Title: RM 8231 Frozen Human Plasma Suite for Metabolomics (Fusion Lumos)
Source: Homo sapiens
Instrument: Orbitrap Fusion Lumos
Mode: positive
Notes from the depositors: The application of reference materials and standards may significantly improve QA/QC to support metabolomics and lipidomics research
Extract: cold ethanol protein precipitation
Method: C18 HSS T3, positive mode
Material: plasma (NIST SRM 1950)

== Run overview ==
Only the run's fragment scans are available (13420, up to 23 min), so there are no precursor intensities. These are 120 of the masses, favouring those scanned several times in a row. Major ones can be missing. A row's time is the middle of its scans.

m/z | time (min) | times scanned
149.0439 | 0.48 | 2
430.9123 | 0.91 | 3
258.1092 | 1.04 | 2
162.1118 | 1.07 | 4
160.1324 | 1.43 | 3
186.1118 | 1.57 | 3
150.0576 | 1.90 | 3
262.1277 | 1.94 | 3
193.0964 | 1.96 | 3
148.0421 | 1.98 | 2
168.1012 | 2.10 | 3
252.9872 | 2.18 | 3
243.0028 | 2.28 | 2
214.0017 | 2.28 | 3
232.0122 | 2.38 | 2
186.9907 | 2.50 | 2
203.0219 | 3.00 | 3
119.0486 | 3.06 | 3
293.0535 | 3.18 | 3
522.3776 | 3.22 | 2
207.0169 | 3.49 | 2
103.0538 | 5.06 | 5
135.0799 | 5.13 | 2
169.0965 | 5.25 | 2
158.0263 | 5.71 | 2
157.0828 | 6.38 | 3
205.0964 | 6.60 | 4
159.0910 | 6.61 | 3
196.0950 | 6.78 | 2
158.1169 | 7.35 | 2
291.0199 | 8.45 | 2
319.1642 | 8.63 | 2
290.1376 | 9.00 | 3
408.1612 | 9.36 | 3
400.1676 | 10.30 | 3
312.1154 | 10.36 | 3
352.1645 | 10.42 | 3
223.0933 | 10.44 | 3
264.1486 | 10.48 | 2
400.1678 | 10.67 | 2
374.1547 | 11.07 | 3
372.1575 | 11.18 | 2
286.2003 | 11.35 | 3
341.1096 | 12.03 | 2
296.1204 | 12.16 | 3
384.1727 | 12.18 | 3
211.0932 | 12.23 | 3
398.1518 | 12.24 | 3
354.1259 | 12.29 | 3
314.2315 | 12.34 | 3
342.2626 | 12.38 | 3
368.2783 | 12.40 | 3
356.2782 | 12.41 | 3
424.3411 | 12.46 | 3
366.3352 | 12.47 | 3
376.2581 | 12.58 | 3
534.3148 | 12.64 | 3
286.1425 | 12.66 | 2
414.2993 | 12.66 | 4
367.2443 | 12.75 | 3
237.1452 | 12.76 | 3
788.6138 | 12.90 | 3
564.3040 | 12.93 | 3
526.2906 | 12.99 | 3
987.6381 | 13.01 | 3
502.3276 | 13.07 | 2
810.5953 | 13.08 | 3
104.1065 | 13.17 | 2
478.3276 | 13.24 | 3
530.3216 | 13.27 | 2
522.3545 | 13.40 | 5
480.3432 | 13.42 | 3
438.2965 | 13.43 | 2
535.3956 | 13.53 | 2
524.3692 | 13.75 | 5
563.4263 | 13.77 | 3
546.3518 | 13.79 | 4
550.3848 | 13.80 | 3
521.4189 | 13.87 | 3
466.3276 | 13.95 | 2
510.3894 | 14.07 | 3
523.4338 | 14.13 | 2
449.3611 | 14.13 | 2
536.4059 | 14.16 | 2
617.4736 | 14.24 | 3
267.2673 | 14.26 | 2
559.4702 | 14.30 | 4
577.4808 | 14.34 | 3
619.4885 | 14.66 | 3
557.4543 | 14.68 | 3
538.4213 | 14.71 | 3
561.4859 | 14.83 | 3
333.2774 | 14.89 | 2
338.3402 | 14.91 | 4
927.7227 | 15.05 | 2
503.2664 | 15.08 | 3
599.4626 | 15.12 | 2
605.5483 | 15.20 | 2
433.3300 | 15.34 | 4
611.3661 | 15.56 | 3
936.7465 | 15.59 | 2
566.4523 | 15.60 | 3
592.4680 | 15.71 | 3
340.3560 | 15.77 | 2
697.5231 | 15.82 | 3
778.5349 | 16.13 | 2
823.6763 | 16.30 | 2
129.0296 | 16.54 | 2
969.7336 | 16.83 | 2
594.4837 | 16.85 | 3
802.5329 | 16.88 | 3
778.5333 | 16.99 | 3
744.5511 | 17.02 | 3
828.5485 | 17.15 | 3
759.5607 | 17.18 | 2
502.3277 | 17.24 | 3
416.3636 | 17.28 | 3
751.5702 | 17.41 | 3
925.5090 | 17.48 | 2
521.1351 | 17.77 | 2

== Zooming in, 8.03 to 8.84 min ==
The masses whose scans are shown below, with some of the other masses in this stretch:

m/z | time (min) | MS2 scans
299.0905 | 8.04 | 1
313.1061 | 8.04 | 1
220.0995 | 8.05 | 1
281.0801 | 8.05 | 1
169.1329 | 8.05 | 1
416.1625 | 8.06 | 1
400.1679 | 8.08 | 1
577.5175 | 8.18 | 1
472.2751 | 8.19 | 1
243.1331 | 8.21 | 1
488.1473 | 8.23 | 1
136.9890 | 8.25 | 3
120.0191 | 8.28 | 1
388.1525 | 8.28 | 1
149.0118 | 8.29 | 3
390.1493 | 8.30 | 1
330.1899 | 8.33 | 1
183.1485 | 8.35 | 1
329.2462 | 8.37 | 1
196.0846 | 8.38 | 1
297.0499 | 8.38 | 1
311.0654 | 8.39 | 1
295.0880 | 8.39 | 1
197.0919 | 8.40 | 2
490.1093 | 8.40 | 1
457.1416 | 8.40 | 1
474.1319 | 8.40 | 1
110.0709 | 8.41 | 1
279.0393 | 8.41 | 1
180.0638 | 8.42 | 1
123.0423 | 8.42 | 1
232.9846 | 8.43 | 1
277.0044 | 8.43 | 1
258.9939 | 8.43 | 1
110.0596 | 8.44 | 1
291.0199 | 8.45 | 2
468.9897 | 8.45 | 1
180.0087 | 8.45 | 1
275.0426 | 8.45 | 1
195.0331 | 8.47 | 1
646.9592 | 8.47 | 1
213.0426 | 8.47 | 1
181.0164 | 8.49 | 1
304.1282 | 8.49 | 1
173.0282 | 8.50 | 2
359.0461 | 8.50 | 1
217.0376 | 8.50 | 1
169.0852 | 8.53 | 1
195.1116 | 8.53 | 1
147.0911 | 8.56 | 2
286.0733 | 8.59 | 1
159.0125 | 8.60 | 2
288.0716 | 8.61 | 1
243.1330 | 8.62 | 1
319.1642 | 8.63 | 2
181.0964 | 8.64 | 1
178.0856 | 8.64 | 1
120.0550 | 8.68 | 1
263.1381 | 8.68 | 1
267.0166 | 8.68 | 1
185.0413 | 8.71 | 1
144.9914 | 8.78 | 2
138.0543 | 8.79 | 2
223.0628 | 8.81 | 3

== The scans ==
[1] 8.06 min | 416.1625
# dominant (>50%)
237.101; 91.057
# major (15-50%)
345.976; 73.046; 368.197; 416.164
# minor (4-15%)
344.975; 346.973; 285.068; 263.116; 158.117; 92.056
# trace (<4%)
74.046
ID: C21H26N3O4S+; most likely C21H25N3O4S as [M+H]+. No structure assigned. Estimated probability 0.91. Class: Benzothiazepines.
Peak assignments:
  91.057 C4H11S+
  158.117 C8H16NO2+
  263.116 C17H15N2O+
  416.164 C21H26N3O4S+ (precursor)

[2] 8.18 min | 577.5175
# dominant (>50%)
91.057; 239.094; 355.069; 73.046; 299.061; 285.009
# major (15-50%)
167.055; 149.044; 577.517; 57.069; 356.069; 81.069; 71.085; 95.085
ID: Reads as siloxane background ion. Estimated probability 0.95.

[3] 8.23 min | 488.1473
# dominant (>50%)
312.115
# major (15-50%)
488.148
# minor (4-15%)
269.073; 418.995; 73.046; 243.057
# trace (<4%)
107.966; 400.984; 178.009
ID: C23H26N3O7S+; most likely C23H25N3O7S as [M+H]+. No structure assigned. Estimated probability 0.94. Class: Benzothiazepines.
Ranked candidates for C23H25N3O7S [M+H]+:
  O=C(O)C1OC(Oc2ccc3c(c2)Sc2ccccc2C(N2CCNCC2)=N3)C(O)C(O)C1O (in silico), p=0.23
  none of these, p=0.77
Peak assignments:
  243.057 C13H11N2OS+
  269.073 C15H13N2OS+
  312.115 C17H18N3OS+
  488.148 C23H26N3O7S+ (precursor)

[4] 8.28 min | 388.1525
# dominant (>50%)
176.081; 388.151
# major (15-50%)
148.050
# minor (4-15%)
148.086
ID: C19H23ClN5O2+; most likely C19H22ClN5O2 as [M+H]+. No structure assigned. Estimated probability 0.99. Class: Diazinanes.
Ranked candidates for C19H22ClN5O2 [M+H]+:
  4'-hydroxytrazodone, O=c1n(CCCN2CCN(c3ccc(O)c(Cl)c3)CC2)nc2ccccn12, p=0.61
  O=c1n(CCC[N+]2([O-])CCN(c3cccc(Cl)c3)CC2)nc2ccccn12, p=0.04
  none of these, p=0.35
Peak assignments:
  148.050 C7H6N3O+
  148.086 C8H10N3+
  176.081 C9H10N3O+
  388.151 C19H23ClN5O2+ (precursor)

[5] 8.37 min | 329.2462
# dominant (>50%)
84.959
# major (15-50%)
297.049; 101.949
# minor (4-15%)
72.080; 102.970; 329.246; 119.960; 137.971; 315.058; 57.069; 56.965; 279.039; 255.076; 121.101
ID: Small ions: 72.080 C4H10N+, 57.069 C4H9+.

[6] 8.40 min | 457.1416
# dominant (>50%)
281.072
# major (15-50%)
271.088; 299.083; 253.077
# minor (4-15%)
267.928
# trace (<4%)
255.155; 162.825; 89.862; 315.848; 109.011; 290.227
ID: Ranked ion formulas (unconfirmed): C23H25N2O6S+ 0.34.

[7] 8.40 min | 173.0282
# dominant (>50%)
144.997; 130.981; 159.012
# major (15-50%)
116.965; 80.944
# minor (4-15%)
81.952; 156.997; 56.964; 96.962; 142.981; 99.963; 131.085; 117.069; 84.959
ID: Reads as inorganic or metal-containing ion. This scan alone may not settle the call. Estimated probability 0.78.

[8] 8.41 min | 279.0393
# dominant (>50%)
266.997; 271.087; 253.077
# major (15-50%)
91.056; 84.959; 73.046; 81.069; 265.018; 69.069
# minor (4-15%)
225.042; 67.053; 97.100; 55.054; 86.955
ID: Small ions: 81.069 C6H9+, 69.069 C5H9+, 67.053 C5H7+, 55.054 C4H7+.

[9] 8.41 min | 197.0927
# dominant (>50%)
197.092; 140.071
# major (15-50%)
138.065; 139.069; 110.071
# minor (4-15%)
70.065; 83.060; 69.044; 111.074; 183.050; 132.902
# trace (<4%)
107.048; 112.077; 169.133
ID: Small ions: 107.048 C7H7O+, 83.060 C4H7N2+, 70.065 C4H8N+, 69.044 C3H5N2+.

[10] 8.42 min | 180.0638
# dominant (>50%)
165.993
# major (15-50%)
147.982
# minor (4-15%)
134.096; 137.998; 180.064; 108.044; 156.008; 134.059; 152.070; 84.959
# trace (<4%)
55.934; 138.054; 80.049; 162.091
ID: Tentative composition C9H10NO3+. Much of the strong signal is not assigned to this ion.

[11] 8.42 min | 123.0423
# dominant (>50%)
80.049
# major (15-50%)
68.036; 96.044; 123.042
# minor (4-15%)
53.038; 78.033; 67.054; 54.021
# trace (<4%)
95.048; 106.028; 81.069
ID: Small ions: 78.033 C5H4N+, 67.054 C5H7+, 53.038 C4H5+.

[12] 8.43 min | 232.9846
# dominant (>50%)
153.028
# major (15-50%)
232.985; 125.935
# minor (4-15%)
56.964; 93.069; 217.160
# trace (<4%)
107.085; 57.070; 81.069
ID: Precursor loses SO3 to 153.028. Small ions: 153.028 C6H5N2O3+.

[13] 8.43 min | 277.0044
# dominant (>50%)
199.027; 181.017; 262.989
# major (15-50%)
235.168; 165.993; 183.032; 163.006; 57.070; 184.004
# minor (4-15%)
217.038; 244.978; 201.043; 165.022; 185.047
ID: Ranked ion formulas (unconfirmed): C7H9N4O4S2+ 0.11. Precursor loses CH4O to 244.978. Small ions: 57.070 C4H9+.

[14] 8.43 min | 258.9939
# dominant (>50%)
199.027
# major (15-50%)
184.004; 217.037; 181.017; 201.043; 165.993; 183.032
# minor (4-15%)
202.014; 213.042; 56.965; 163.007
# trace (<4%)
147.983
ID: Reads as metal adduct ion. Estimated probability 0.86.

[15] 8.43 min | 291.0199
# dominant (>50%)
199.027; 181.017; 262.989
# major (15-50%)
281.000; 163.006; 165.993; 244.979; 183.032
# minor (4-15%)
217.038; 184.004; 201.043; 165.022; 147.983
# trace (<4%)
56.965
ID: Reads as metal adduct ion. Estimated probability 0.73.

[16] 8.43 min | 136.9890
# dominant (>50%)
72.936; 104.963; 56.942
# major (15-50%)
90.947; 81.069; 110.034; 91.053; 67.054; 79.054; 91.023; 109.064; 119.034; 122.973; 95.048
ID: Likely iron adduct ion: FeC2H9O3+. Estimated probability 0.97.

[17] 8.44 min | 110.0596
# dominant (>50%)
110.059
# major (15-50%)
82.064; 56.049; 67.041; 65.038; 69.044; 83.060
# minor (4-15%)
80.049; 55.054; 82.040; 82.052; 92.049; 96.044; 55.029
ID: C6H8NO+; most likely C6H7NO as [M+H]+. No structure assigned. Estimated probability 0.85.
Peak assignments:
  55.054 C4H7+ (loss of C2HNO)
  56.049 C3H6N+ (loss of C3H2O)
  65.038 C5H5+ (loss of CH3NO)
  80.049 C5H6N+ (loss of CH2O)
  82.064 C5H8N+ (loss of CO)
  92.049 C6H6N+ (loss of H2O)
  96.044 C5H6NO+ (loss of CH2)
  110.059 C6H8NO+ (precursor)

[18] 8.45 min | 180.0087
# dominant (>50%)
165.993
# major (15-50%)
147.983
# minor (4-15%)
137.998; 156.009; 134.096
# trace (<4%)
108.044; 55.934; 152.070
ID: Likely calcium adduct ion: CaC7H8O3+. Estimated probability 0.80.

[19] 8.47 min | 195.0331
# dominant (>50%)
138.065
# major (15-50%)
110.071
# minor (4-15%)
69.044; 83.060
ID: Small ions: 83.060 C4H7N2+, 69.044 C3H5N2+.

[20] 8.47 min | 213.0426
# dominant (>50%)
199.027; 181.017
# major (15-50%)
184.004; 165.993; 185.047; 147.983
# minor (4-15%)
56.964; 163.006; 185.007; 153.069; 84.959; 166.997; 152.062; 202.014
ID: Likely calcium adduct ion: CaC8H13O4+. Estimated probability 0.80.

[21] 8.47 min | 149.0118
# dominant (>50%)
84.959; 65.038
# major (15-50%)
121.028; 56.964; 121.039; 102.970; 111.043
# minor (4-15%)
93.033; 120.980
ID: Likely calcium adduct ion: CaC3H9O4+. This scan alone may not settle the call. Estimated probability 0.94.

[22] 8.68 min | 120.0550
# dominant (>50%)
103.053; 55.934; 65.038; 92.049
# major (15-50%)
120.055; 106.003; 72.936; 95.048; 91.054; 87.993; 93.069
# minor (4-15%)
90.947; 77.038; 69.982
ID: Composition C6H6N3+; not identified further.

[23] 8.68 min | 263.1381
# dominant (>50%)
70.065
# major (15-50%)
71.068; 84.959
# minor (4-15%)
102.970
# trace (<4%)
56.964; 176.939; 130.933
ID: Tentative composition C14H19N2O3+. This ion alone may not settle the call. Estimated probability 0.58.
Peak assignments:
  70.065 C4H8N+

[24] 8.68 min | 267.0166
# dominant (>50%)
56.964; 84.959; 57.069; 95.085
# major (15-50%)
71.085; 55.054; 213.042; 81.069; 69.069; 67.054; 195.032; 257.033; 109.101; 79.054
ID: Small ions: 81.069 C6H9+, 79.054 C6H7+, 69.069 C5H9+, 67.054 C5H7+, 57.069 C4H9+, 55.054 C4H7+.

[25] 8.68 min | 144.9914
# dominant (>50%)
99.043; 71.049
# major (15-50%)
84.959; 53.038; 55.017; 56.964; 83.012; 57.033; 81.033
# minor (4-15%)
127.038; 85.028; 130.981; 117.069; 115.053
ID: Small ions: 83.012 C4H3O2+.

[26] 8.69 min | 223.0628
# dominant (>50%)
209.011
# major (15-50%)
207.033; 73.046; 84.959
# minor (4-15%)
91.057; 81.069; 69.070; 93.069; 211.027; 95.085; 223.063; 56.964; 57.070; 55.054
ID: Small ions: 95.085 C7H11+, 93.069 C7H9+, 81.069 C6H9+, 69.070 C5H9+, 57.070 C4H9+, 55.054 C4H7+.

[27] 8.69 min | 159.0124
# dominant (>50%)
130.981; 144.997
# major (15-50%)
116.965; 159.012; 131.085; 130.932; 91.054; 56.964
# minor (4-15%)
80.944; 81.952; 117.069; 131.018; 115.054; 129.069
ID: Precursor loses CO to 131.018, C2H4 to 130.981, C3H6 to 116.965.

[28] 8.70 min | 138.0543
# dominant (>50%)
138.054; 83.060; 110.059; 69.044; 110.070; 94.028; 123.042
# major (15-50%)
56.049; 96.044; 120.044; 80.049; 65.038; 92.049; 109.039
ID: Composition C7H8NO2+; not identified further. Estimated probability 0.99.
Peak assignments:
  56.049 C3H6N+ (loss of C4H2O2)
  65.038 C5H5+ (loss of C2H3NO2)
  80.049 C5H6N+ (loss of C2H2O2)
  92.049 C6H6N+ (loss of CH2O2)
  94.028 C5H4NO+ (loss of C2H4O)
  96.044 C5H6NO+ (loss of C2H2O)
  110.059 C6H8NO+ (loss of CO)
  120.044 C7H6NO+ (loss of H2O)
  138.054 C7H8NO2+ (precursor)

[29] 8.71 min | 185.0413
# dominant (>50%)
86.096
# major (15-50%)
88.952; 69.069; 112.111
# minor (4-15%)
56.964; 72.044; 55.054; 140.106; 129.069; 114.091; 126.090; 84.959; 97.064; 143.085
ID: Small ions: 55.054 C4H7+.

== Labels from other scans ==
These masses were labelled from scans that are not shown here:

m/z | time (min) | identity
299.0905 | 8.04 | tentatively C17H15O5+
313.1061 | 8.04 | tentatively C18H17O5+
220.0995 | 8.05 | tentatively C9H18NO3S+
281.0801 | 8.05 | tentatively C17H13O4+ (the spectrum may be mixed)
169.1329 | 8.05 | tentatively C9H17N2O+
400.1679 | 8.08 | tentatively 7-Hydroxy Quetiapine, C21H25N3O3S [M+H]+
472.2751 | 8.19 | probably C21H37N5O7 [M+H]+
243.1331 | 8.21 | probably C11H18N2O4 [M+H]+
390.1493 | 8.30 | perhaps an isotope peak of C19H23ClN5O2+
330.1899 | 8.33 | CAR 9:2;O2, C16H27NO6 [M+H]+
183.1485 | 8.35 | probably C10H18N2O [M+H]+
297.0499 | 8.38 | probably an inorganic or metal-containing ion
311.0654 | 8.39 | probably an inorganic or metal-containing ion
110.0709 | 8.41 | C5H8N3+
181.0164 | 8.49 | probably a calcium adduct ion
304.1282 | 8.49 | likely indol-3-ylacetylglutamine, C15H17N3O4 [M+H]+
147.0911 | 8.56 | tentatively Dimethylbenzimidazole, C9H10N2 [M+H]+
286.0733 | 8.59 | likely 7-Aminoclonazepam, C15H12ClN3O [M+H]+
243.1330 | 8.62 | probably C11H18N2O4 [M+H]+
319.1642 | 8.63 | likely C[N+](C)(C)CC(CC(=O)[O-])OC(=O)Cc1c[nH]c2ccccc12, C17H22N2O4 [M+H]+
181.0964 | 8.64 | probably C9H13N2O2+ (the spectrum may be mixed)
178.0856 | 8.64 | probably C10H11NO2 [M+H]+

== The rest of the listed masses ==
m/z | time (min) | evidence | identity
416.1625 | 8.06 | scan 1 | probably C21H25N3O4S [M+H]+
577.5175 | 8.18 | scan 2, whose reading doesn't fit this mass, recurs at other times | unlabelled (perhaps background, or a peak's tail)
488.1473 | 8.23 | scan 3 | probably C23H25N3O7S [M+H]+
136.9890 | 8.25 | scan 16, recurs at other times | probably an iron adduct ion (perhaps background, or a peak's tail)
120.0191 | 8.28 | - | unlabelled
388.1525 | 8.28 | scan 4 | probably C19H22ClN5O2 [M+H]+
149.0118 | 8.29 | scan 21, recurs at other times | probably a calcium adduct ion (perhaps background, or a peak's tail)
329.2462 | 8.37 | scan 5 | unlabelled
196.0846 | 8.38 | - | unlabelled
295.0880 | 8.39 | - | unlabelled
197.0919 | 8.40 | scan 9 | unlabelled
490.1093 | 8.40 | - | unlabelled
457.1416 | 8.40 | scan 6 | unlabelled
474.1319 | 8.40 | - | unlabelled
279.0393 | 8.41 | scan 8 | unlabelled
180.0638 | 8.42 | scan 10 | tentatively C9H10NO3+ (the spectrum may be mixed)
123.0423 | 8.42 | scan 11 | unlabelled
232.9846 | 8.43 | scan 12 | unlabelled
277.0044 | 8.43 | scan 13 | unlabelled
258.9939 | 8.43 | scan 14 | probably a metal adduct ion
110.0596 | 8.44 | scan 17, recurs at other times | probably C6H7NO [M+H]+ (perhaps background, or a peak's tail)
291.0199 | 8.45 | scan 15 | probably a metal adduct ion
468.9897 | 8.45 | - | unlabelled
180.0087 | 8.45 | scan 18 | probably a calcium adduct ion
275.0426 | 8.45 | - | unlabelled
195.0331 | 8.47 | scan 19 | unlabelled
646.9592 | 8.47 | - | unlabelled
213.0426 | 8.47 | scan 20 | probably a calcium adduct ion
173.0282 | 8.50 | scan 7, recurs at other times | probably an inorganic or metal-containing ion (perhaps background, or a peak's tail)
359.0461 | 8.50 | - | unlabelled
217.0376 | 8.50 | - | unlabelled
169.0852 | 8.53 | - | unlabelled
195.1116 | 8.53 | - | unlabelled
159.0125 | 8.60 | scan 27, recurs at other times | unlabelled (perhaps background, or a peak's tail)
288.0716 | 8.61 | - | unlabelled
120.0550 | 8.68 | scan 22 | probably C6H6N3+
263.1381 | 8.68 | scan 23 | tentatively C14H19N2O3+
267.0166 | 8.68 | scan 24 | unlabelled
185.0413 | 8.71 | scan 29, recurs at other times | unlabelled (perhaps background, or a peak's tail)
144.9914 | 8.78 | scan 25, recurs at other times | unlabelled (perhaps background, or a peak's tail)
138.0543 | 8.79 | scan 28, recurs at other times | C7H8NO2+ (perhaps background, or a peak's tail)
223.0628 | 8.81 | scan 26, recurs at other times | unlabelled (perhaps background, or a peak's tail)